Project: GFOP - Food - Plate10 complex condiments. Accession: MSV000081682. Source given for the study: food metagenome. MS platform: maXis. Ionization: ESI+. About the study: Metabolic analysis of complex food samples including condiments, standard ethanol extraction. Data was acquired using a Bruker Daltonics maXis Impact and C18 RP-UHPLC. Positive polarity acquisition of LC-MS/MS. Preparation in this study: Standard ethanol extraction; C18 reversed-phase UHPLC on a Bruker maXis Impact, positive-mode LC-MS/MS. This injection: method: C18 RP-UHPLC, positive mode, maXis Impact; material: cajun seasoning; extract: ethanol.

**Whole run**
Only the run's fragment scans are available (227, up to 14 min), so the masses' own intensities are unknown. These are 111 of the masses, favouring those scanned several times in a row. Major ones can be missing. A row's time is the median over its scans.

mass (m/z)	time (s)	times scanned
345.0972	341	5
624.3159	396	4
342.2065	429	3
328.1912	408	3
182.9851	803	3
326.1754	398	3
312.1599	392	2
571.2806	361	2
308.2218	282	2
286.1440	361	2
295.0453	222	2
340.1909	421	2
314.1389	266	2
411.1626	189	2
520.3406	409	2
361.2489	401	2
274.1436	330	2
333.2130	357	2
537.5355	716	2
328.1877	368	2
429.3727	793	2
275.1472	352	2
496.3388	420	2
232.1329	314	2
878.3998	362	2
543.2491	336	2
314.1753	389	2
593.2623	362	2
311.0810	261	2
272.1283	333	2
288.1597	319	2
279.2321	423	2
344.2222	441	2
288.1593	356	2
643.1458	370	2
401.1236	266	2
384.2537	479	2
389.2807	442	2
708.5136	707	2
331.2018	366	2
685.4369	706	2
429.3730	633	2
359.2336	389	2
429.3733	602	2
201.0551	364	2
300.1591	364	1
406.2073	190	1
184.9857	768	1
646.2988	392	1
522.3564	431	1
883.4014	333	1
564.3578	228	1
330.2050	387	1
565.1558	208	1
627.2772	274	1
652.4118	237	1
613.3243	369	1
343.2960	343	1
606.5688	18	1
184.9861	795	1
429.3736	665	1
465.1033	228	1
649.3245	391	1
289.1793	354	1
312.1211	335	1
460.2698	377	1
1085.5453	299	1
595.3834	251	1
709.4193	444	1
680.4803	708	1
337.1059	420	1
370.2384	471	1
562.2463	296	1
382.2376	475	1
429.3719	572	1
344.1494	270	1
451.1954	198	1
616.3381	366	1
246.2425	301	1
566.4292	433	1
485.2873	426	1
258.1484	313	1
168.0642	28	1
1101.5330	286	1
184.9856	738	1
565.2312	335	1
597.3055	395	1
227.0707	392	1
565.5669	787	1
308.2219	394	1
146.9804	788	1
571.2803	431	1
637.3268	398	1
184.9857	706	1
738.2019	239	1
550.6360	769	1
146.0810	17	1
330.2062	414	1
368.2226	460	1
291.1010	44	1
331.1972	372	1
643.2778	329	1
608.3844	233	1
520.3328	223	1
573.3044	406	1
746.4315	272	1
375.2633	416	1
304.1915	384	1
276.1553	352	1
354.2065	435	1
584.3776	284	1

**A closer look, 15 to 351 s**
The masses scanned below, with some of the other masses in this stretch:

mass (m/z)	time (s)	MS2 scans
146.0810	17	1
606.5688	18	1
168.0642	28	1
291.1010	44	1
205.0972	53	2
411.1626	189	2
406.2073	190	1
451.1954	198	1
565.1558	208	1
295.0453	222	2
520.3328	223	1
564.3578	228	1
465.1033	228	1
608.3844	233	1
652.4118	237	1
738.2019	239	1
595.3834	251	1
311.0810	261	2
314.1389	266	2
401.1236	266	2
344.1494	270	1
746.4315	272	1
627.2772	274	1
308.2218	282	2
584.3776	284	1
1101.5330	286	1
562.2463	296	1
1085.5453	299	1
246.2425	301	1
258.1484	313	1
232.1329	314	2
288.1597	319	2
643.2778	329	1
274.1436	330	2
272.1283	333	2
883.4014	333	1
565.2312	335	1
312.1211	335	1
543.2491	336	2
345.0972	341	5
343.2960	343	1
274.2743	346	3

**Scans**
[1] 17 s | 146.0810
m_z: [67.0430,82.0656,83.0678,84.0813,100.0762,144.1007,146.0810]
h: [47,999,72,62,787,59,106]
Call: C6H12NO3+; most likely C6H11NO3 as [M+H]+. No structure assigned.
Possible structures for C6H11NO3 [M+H]+ (probability): 30% CN1CC(O)CC1C(=O)O; 9% O=C(O)C1CCC(O)CN1; 61% none of these
Fragment ions: 82.0656: C5H8N+ loss of CH2O2 + H2O; 84.0813: C5H10N+ loss of CH2O3; 100.0762: C5H10NO+ loss of CH2O2; 146.0810: C6H12NO3+ (precursor)

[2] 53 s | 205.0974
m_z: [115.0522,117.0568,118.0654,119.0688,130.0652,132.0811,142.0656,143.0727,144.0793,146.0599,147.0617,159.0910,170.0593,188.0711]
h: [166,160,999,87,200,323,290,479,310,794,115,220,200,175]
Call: [M+H]+ of Tryptophan (C11H12N2O2); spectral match. NC(Cc1c[nH]c2ccccc12)C(=O)O.
Fragment ions: 117.0568: C8H7N+•; 118.0654: C8H8N+ (piece *c1c[nH]c2ccccc12); 130.0652: C9H8N+ indolylmethyl (quinolinium); 132.0811: C9H10N+ (piece *Cc1c[nH]c2ccccc12); 142.0656: C10H8N+ loss of CH5NO2; 143.0727: C10H9N+•; 146.0599: C9H8NO+ loss of C2H5NO; 159.0910: C10H11N2+ tryptophan immonium; 170.0593: C11H8NO+ loss of H2O + NH3; 188.0711: C11H10NO2+ loss of NH3

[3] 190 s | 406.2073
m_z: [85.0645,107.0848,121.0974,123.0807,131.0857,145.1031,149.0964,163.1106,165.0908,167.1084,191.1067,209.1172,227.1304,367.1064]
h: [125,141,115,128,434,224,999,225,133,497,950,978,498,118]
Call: Ion formula C18H32NO9+; adduct and structure open. Likely class: Fatty Acyls.
Fragment ions: 85.0645: C5H9O+; 107.0848: C8H11+; 123.0807: C8H11O+; 131.0857: C10H11+; 149.0964: C10H13O+; 165.0908: C10H13O2+; 191.1067: C12H15O2+; 209.1172: C12H17O3+; 227.1304: C15H17NO+•

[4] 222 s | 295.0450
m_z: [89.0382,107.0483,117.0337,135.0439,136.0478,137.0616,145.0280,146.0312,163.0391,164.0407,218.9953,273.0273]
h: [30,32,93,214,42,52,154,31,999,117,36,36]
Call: Ion formula C13H11O8+; adduct and structure open.
Fragment ions: 117.0337: C8H5O+; 135.0439: C8H7O2+; 145.0280: C9H5O2+; 163.0391: C9H7O3+

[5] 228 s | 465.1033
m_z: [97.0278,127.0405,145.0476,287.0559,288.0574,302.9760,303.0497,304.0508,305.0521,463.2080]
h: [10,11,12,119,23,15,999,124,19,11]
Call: Ion formula C21H21O12+; adduct and structure open.
Fragment ions: 287.0559: C15H11O6+; 303.0497: C15H11O7+

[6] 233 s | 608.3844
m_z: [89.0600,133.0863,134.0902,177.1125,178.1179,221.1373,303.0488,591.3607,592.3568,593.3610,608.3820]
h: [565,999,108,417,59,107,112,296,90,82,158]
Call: [M+NH4]+ of C26H54O14. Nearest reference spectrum HO-PEG13-OH, OCCOCCOCCOCCOCCOCCOCCOCCOCCOCCOCCOCCOCCO; the fit is partial, so an isomer is as likely.
Fragment ions: 89.0600: C4H9O2+; 133.0863: C6H13O3+; 177.1125: C8H17O4+; 608.3820: C26H58NO14+ (precursor)

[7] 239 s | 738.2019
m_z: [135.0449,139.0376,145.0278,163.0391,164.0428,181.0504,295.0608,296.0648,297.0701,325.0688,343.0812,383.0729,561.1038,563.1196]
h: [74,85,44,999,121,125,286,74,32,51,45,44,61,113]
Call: C36H36NO16+; most likely C36H32O16 as [M+NH4]+. No structure assigned.
Possible structures for C36H32O16 [M+NH4]+ (probability): 18% O=C(O)C(Cc1ccc(O)c(O)c1)OC(=O)C1C(c2ccc(O)c(O)c2)C(C(=O)OC(Cc2ccc(O)c(O)c2)C(=O)O)C1c1ccc(O)c(O)c1; 15% Sagerinic acid, O=C(O)C(Cc1ccc(O)c(O)c1)OC(=O)C1C(C(=O)OC(Cc2ccc(O)c(O)c2)C(=O)O)C(c2ccc(O)c(O)c2)C1c1ccc(O)c(O)c1; 67% none of these
Fragment ions: 135.0449: C8H7O2+; 145.0278: C9H5O2+; 163.0391: C9H7O3+; 181.0504: C9H9O4+; 295.0608: C17H11O5+; 343.0812: C18H15O7+; 561.1038: C29H21O12+; 563.1196: C29H23O12+

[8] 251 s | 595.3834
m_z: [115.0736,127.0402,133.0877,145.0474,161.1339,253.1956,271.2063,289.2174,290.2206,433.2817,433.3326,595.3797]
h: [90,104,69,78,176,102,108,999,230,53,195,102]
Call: C33H55O9+; most likely C33H54O9 as [M+H]+. No structure assigned. Likely class: Steroids and steroid derivatives.
Fragment ions: 253.1956: C19H25+; 271.2063: C19H27O+; 289.2174: C19H29O2+; 433.3326: C27H45O4+; 595.3797: C33H55O9+ (precursor)

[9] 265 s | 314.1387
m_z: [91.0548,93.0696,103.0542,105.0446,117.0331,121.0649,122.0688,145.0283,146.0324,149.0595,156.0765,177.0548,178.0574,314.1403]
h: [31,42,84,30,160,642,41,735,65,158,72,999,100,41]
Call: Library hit: feruloyltyramine; C18H19NO4; [M+H]+; COc1cc(C=CC(=O)NCCc2ccc(O)cc2)ccc1O. A positional isomer or stereoisomer could give the same spectrum. (Benzenoids / Phenols).
Fragment ions: 91.0548: C7H7+ benzyl/tropylium; 93.0696: C7H9+; 103.0542: C8H7+; 117.0331: C8H5O+; 121.0649: C8H9O+ (piece *CCc1ccc(O)cc1); 145.0283: C9H5O2+; 149.0595: C9H9O2+ (piece *C=Cc1ccc(O)c(OC)c1); 177.0548: C10H9O3+ feruloyl acylium; 314.1403: C18H20NO4+ (precursor)

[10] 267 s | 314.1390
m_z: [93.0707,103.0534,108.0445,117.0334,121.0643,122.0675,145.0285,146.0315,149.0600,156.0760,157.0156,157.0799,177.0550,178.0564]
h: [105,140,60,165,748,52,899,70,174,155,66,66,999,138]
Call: C18H19NO4, seen as [M+H]+. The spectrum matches feruloyltyramine, C(Cc1ccc(O)cc1)NC(=O)C=Cc1ccc(O)c(OC)c1 (MSI level 2).
Fragment ions: 93.0707: C7H9+; 103.0534: C8H7+; 117.0334: C8H5O+; 121.0643: C8H9O+ (piece *CCc1ccc(O)cc1); 145.0285: C9H5O2+; 149.0600: C9H9O2+ (piece *C=Cc1ccc(O)c(OC)c1); 177.0550: C10H9O3+ feruloyl acylium

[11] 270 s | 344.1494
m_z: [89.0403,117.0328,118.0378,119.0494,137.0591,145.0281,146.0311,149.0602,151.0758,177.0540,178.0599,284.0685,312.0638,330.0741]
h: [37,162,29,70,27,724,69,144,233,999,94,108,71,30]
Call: C19H21NO5, seen as [M+H]+. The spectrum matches n-feruloyl-3-methoxytyramine, COc1cc(C=CC(O)=NCCc2ccc(O)c(OC)c2)ccc1O (MSI level 2).
Fragment ions: 117.0328: C8H5O+; 119.0494: C8H7O+; 145.0281: C9H5O2+; 149.0602: C9H9O2+; 151.0758: C9H11O2+; 177.0540: C10H9O3+

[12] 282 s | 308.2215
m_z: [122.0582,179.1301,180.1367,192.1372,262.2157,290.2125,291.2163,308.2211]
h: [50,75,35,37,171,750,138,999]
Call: C18H30NO3+; most likely C18H29NO3 as [M+H]+. No structure assigned.
Possible structures for C18H29NO3 [M+H]+ (probability): 6% 1-hydroxy-12-(5-hydroxy-6-methylpyridin-2-yl)dodecan-6-one, Cc1nc(CCCCCCC(=O)CCCCCO)ccc1O; 4% 12-(4-hydroxyanilino)dodecanoic acid, O=C(O)CCCCCCCCCCCNc1ccc(O)cc1; 3% O=C(O)CC1(CN2CC3(CCCCC3)CC2=O)CCCCC1; 87% none of these
Fragment ions: 262.2157: C17H28NO+ loss of CH2O2; 290.2125: C18H28NO2+ loss of H2O; 308.2211: C18H30NO3+ (precursor)

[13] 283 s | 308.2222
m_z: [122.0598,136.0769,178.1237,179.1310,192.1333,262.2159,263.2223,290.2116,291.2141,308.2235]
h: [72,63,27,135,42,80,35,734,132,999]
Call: C18H30NO3+; most likely C18H29NO3 as [M+H]+. No structure assigned. Likely class: Pyridines and derivatives.
Fragment ions: 122.0598: C7H8NO+; 179.1310: C11H17NO+•; 262.2159: C17H28NO+ loss of CH2O2; 290.2116: C18H28NO2+ loss of H2O; 308.2235: C18H30NO3+ (precursor)

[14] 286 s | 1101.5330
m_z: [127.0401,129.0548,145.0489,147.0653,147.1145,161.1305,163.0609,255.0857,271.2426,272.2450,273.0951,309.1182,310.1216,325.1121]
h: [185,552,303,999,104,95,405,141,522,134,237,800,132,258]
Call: C50H85O26+; most likely C50H84O26 as [M+H]+. No structure assigned.
Possible structures for C50H84O26 [M+H]+ (probability): 20% C=CC(C)(CCC=C(C)CCC=C(C)CCC=C(C)COC1OC(COC2OC(C)C(O)C(O)C2O)C(O)C(O)C1OC1OC(CO)C(O)C(O)C1O)OC1OC(CO)C(O)C(O)C1OC1OC(CO)C(O)C(O)C1O; 17% Capsianoside III, C=CC(C)(CCC=C(C)CCC=C(C)CCC=C(C)COC1OC(CO)C(O)C(O)C1OC1OC(COC2OC(C)C(O)C(O)C2O)C(O)C(O)C1O)OC1OC(CO)C(O)C(O)C1OC1OC(CO)C(O)C(O)C1O; 5% C=CC(C)(CCC=C(C)CCC=C(C)CCC=C(C)COC1OC(COC2OC(C)C(O)C(O)C2O)C(O)C(O)C1OC1OC(CO)C(O)C(O)C1O)OC1OC(CO)C(OC2OC(CO)C(O)C(O)C2O)C(O)C1O; 4% C=CC(C)(CCC=C(C)CCC=C(C)C(O)CC=C(C)COC1OC(COC2OC(C)C(O)C(O)C2O)C(OC2OC(C)C(O)C(O)C2O)C(O)C1O)OC1OC(CO)C(O)C(O)C1OC1OC(CO)C(O)C(O)C1O; 54% none of these
Fragment ions: 129.0548: C6H9O3+; 145.0489: C6H9O4+; 147.0653: C6H11O4+; 163.0609: C6H11O5+; 255.0857: C12H15O6+; 271.2426: C20H31+; 309.1182: C12H21O9+; 325.1121: C12H21O10+

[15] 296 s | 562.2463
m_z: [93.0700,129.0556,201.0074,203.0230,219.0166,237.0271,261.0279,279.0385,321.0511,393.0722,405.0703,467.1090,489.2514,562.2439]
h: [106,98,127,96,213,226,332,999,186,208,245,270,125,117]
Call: Low-mass fragments fit 93.0700 C7H9+.

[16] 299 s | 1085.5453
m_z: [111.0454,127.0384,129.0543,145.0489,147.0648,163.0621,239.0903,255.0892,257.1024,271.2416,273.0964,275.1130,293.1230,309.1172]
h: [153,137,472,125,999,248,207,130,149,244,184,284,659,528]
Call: No confident match or formula.

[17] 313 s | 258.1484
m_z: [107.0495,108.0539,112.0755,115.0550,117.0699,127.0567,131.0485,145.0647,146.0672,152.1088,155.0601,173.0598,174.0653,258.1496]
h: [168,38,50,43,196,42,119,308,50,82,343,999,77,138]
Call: Ion formula C16H20NO2+; adduct and structure open.
Fragment ions: 107.0495: C7H7O+; 112.0755: C6H10NO+; 115.0550: C9H7+; 117.0699: C9H9+; 131.0485: C9H7O+; 145.0647: C10H9O+; 173.0598: C11H9O2+ loss of C5H11N; 258.1496: C16H20NO2+ (precursor)

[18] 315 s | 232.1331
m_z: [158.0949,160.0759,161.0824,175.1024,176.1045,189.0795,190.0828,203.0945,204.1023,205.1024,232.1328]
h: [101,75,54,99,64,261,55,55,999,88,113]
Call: Best ion formula, uncertain: C14H18NO2+. This ion alone may not settle the call.
Fragment ions: 160.0759: C10H10NO+ loss of C4H8O; 189.0795: C11H11NO2+•; 204.1023: C12H14NO2+ loss of C2H4; 232.1328: C14H18NO2+ (precursor)

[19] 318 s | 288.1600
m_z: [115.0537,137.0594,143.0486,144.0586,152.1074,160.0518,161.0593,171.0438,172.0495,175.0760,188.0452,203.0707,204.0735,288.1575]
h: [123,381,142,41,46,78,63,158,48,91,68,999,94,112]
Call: Ion formula C17H22NO3+; adduct and structure open. Likely class: Phenols.
Fragment ions: 115.0537: C9H7+; 137.0594: C8H9O2+; 143.0486: C10H7O+; 152.1074: C9H14NO+; 161.0593: C10H9O2+; 171.0438: C11H7O2+; 175.0760: C11H11O2+; 203.0707: C12H11O3+ loss of C5H11N; 288.1575: C17H22NO3+ (precursor)

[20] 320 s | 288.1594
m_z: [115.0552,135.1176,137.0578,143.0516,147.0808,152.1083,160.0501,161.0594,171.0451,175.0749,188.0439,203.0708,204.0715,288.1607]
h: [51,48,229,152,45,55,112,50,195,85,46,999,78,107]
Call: Best ion formula, uncertain: C17H22NO3+. This ion alone may not settle the call.
Fragment ions: 115.0552: C9H7+; 135.1176: C10H15+; 147.0808: C10H11O+; 161.0594: C10H9O2+; 171.0451: C11H7O2+; 175.0749: C11H11O2+; 203.0708: C12H11O3+ loss of C5H11N; 288.1607: C17H22NO3+ (precursor)

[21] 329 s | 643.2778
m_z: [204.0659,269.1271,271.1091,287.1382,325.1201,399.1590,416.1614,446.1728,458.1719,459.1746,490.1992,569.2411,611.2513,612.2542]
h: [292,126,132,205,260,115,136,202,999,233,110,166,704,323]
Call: Tentatively Ep-PxB-6, C=CC1=C(C)C(=Cc2[nH]c(C3c4[nH]c(Cc5[nH]c(C=O)c(C)c5CCO)c(C)c4C(=O)C3C(=O)OC)c(CCC(=O)O)c2C)NC1=O (C35H38N4O8, [M+H]+). Likely class: Tetrapyrroles and derivatives.
Possible structures for C35H38N4O8 [M+H]+ (probability): 65% Ep-PxB-6, C=CC1=C(C)C(=Cc2[nH]c(C3c4[nH]c(Cc5[nH]c(C=O)c(C)c5CCO)c(C)c4C(=O)C3C(=O)OC)c(CCC(=O)O)c2C)NC1=O; 35% none of these
Fragment ions: 204.0659: C11H10NO3+; 287.1382: C16H19N2O3+; 325.1201: C21H15N3O+•; 399.1590: C26H23O4+; 416.1614: C24H22N3O4+; 458.1719: C26H24N3O5+; 611.2513: C34H35N4O7+ loss of CH4O

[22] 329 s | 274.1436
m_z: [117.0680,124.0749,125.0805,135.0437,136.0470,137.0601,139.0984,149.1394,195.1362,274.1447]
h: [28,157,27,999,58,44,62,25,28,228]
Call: Ion formula C16H20NO3+; adduct and structure open. This scan alone may not settle the call.
Fragment ions: 124.0749: C7H10NO+; 135.0437: C8H7O2+; 137.0601: C8H9O2+; 274.1447: C16H20NO3+ (precursor)

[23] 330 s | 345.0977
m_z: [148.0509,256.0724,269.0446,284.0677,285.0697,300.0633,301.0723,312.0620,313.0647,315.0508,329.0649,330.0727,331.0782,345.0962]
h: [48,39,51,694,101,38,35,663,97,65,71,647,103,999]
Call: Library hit: Eupatorin; C18H16O7; [M+H]+; COc1ccc(-c2cc(=O)c3c(O)c(OC)c(OC)cc3o2)cc1O. (Flavonoids).
Fragment ions: 269.0446: C15H9O5+ loss of C3H8O2; 284.0677: C16H12O5+•; 312.0620: C17H12O6+•; 315.0508: C16H11O7+ loss of C2H6; 329.0649: C17H13O7+ loss of CH4; 330.0727: C17H14O7+•; 345.0962: C18H17O7+ (precursor)

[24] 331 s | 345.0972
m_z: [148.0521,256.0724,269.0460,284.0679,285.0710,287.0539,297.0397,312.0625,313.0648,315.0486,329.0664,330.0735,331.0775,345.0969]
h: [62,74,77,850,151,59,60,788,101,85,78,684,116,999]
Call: C18H17O7+; most likely C18H16O7 as [M+H]+. No structure assigned. Likely class: Flavonoids.
Possible structures for C18H16O7 [M+H]+ (probability): 50% Cirsilineol, COc1cc(-c2cc(=O)c3c(O)c(OC)c(OC)cc3o2)ccc1O; 31% Eupatorin, COc1ccc(-c2cc(=O)c3c(O)c(OC)c(OC)cc3o2)cc1O; 19% none of these
Fragment ions: 284.0679: C16H12O5+•; 297.0397: C16H9O6+; 312.0625: C17H12O6+•; 329.0664: C17H13O7+ loss of CH4; 330.0735: C17H14O7+•; 345.0969: C18H17O7+ (precursor)

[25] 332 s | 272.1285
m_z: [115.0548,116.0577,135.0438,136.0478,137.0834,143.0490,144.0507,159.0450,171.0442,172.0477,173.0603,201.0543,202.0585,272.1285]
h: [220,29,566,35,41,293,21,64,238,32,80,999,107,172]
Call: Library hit: Piperyline; C16H17NO3; [M+H]+; O=C(C=CC=Cc1ccc2c(c1)OCO2)N1CCCC1. (Organoheterocyclic compounds > Benzodioxoles).
Fragment ions: 115.0548: C9H7+; 135.0438: C8H7O2+; 143.0490: C10H7O+; 159.0450: C10H7O2+; 171.0442: C11H7O2+; 173.0603: C11H9O2+ (piece *C=CC=Cc1ccc2c(c1)OCO2); 201.0543: C12H9O3+ (piece *C(=O)C=CC=Cc1ccc2c(c1)OCO2); 272.1285: C16H18NO3+ (precursor)

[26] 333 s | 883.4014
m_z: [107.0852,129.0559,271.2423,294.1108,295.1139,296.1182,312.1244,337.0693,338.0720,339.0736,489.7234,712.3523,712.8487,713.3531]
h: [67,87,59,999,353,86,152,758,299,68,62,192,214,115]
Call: Low-mass fragments fit 107.0852 C8H11+.

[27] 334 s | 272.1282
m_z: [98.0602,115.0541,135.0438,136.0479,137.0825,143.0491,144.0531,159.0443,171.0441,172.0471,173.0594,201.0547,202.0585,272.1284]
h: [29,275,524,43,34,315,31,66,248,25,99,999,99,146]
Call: Piperyline, C16H17NO3, [M+H]+, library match (level 2). SMILES O=C(C=CC=Cc1ccc2c(c1)OCO2)N1CCCC1.
Fragment ions: 98.0602: C5H8NO+ (piece *C(=O)N1CCCC1); 115.0541: C9H7+; 135.0438: C8H7O2+; 143.0491: C10H7O+; 159.0443: C10H7O2+; 171.0441: C11H7O2+; 173.0594: C11H9O2+ (piece *C=CC=Cc1ccc2c(c1)OCO2); 201.0547: C12H9O3+ (piece *C(=O)C=CC=Cc1ccc2c(c1)OCO2); 272.1284: C16H18NO3+ (precursor)

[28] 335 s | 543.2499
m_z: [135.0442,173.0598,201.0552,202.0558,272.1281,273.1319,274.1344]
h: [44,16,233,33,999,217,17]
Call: Appears at about the same time as scan 25, and the two masses fit one molecule, C16H17NO3, as [M+H]+ there and [2M+H]+ here. So this ion is probably C32H35N2O6+.
Fragment ions: 135.0442: C8H7O2+; 201.0552: C12H9O3+; 272.1281: C16H18NO3+

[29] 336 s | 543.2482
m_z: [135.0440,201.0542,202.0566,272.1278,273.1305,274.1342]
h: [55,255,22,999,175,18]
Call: Elutes with scan 25, and the two masses fit one molecule, C16H17NO3, as [M+H]+ there and [2M+H]+ here. So this ion is probably C32H35N2O6+.
Fragment ions: 135.0440: C8H7O2+; 201.0542: C12H9O3+; 272.1278: C16H18NO3+

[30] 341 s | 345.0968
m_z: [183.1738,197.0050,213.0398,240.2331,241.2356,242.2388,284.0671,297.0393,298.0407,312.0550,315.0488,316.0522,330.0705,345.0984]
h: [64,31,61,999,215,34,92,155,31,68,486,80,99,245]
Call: Ion formula C18H17O7+; adduct and structure open. Some main peaks are unassigned, so the spectrum may be mixed.

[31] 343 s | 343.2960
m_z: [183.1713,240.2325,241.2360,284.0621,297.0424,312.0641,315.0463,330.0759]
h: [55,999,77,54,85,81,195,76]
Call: Ion formula C19H39N2O3+; adduct and structure open. Likely class: Carboxylic acids and derivatives.
Fragment ions: 240.2325: C15H30NO+

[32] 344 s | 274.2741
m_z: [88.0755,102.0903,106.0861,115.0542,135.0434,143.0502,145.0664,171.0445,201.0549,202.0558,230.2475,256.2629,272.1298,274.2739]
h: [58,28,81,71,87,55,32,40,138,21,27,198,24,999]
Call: Ion formula C16H36NO2+; adduct and structure open.

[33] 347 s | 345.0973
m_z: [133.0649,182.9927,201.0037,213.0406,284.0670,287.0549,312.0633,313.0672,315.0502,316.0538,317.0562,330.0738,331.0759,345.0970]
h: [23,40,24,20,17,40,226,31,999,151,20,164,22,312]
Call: Neutral formula C18H16O7 ([M+H]+); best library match Nevadensin, SMILES COc1ccc(-c2cc(=O)c3c(O)c(OC)c(O)c(OC)c3o2)cc1.
Fragment ions: 133.0649: C9H9O+; 201.0037: C7H5O7+; 287.0549: C15H11O6+ loss of C3H6O; 312.0633: C17H12O6+•; 315.0502: C16H11O7+ loss of C2H6; 330.0738: C17H14O7+•; 345.0970: C18H17O7+ (precursor)

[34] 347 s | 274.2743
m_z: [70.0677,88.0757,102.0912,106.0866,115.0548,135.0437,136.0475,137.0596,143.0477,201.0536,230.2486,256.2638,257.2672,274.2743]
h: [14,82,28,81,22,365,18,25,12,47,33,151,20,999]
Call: Ion formula C16H36NO2+; adduct and structure open.

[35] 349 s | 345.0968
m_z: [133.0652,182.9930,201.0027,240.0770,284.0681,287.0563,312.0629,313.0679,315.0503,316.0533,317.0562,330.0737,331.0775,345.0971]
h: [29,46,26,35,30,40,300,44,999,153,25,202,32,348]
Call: Level 2: Nevadensin | C18H16O7 | [M+H]+ | COc1ccc(-c2cc(=O)c3c(O)c(OC)c(O)c(OC)c3o2)cc1 A positional isomer or stereoisomer could give the same spectrum. Belongs to Flavonoids.
Fragment ions: 133.0652: C9H9O+; 201.0027: C7H5O7+; 287.0563: C15H11O6+ loss of C3H6O; 312.0629: C17H12O6+•; 315.0503: C16H11O7+ loss of C2H6; 330.0737: C17H14O7+•; 345.0971: C18H17O7+ (precursor)

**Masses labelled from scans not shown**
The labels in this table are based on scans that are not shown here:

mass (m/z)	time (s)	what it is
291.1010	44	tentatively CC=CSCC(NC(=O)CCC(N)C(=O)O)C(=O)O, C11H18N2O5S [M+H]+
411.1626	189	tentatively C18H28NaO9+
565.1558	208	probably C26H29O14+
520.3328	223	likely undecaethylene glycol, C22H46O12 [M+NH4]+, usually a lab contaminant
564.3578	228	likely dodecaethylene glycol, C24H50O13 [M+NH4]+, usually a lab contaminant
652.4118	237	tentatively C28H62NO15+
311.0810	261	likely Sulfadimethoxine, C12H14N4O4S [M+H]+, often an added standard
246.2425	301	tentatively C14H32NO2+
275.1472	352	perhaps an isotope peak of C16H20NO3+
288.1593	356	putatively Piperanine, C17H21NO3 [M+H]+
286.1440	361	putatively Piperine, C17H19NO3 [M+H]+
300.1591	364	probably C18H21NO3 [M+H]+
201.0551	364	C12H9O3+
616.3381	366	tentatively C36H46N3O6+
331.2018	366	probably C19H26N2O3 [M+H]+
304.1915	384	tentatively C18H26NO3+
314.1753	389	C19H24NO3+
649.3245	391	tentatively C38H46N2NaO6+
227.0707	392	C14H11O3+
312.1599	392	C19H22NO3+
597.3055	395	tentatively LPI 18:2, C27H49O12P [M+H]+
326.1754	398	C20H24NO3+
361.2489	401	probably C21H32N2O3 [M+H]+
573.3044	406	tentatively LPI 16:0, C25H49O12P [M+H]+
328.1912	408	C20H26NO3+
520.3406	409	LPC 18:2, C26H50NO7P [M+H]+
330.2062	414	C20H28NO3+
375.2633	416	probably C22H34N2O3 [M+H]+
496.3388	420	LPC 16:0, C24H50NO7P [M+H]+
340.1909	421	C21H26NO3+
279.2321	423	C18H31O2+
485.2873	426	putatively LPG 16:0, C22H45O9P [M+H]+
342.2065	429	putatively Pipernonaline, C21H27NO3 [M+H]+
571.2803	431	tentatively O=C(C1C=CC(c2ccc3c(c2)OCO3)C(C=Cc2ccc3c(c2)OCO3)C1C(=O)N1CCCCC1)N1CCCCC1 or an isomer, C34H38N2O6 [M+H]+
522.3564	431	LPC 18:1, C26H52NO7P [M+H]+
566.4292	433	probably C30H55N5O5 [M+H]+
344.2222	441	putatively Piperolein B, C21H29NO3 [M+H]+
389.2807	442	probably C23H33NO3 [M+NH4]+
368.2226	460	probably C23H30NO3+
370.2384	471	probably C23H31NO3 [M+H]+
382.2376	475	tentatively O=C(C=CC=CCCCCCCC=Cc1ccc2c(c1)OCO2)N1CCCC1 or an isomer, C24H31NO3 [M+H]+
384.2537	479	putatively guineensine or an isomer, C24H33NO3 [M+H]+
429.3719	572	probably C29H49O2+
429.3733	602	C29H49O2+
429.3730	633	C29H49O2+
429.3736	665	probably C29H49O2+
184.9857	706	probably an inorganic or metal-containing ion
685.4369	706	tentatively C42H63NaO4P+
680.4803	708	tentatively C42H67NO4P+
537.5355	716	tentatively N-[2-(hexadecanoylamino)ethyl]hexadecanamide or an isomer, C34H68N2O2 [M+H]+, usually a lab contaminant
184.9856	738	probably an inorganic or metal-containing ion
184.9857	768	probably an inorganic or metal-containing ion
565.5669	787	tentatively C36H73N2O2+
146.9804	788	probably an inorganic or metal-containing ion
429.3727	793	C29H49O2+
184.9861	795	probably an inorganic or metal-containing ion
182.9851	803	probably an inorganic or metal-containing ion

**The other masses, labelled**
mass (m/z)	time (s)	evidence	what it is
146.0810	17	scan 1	probably C6H11NO3 [M+H]+
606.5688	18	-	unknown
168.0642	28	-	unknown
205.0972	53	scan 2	putatively Tryptophan, C11H12N2O2 [M+H]+
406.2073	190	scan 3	C18H32NO9+
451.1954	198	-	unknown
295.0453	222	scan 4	C13H11O8+
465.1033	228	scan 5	C21H21O12+
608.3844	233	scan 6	tentatively HO-PEG13-OH or an isomer, C26H54O14 [M+NH4]+, usually a lab contaminant
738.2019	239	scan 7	probably C36H32O16 [M+NH4]+
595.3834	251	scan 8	probably C33H54O9 [M+H]+
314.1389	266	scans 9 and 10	putatively feruloyltyramine, C18H19NO4 [M+H]+
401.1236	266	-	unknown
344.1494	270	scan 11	putatively n-feruloyl-3-methoxytyramine, C19H21NO5 [M+H]+
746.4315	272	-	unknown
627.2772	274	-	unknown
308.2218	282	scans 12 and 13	probably C18H29NO3 [M+H]+
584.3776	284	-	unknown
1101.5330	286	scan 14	probably C50H84O26 [M+H]+
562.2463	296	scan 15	unknown
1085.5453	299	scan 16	unknown
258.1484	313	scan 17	C16H20NO2+
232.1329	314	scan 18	tentatively C14H18NO2+
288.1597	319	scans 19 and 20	C17H22NO3+
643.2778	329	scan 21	tentatively Ep-PxB-6, C35H38N4O8 [M+H]+
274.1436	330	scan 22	probably C16H20NO3+
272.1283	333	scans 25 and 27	putatively Piperyline, C16H17NO3 [M+H]+
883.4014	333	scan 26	unknown
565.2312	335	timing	probably [2M+Na]+ of the molecule that gives 272.1283 (putatively Piperyline)
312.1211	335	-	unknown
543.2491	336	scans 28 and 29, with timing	probably [2M+H]+ of the molecule that gives 272.1283 (putatively Piperyline)
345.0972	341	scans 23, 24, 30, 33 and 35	putatively Eupatorin, C18H16O7 [M+H]+
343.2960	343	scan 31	C19H39N2O3+
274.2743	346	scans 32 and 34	probably C16H36NO2+
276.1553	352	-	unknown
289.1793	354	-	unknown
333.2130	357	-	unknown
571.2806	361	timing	probably [2M+H]+ of the molecule that gives 286.1440 (putatively Piperine)
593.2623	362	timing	probably [2M+Na]+ of the molecule that gives 286.1440 (putatively Piperine)
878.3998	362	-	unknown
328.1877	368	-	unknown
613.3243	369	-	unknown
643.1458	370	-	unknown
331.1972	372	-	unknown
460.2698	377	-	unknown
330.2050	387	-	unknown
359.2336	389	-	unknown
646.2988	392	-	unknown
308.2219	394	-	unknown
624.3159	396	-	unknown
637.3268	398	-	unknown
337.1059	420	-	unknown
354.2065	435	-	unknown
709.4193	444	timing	probably [2M+Na]+ of the molecule that gives 344.2222 (putatively Piperolein B)
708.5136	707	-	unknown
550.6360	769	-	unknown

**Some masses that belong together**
- At 333 s, 3 masses probably come from one molecule, putatively Piperyline (C16H17NO3): 272.1283 [M+H]+, 543.2491 [2M+H]+ and 565.2312 [2M+Na]+.
- At 361 s, 3 masses probably come from one molecule, putatively Piperine (C17H19NO3): 286.1440 [M+H]+, 571.2806 [2M+H]+ and 593.2623 [2M+Na]+.
- At 441 s, 2 masses probably come from one molecule, putatively Piperolein B (C21H29NO3): 344.2222 [M+H]+ and 709.4193 [2M+Na]+.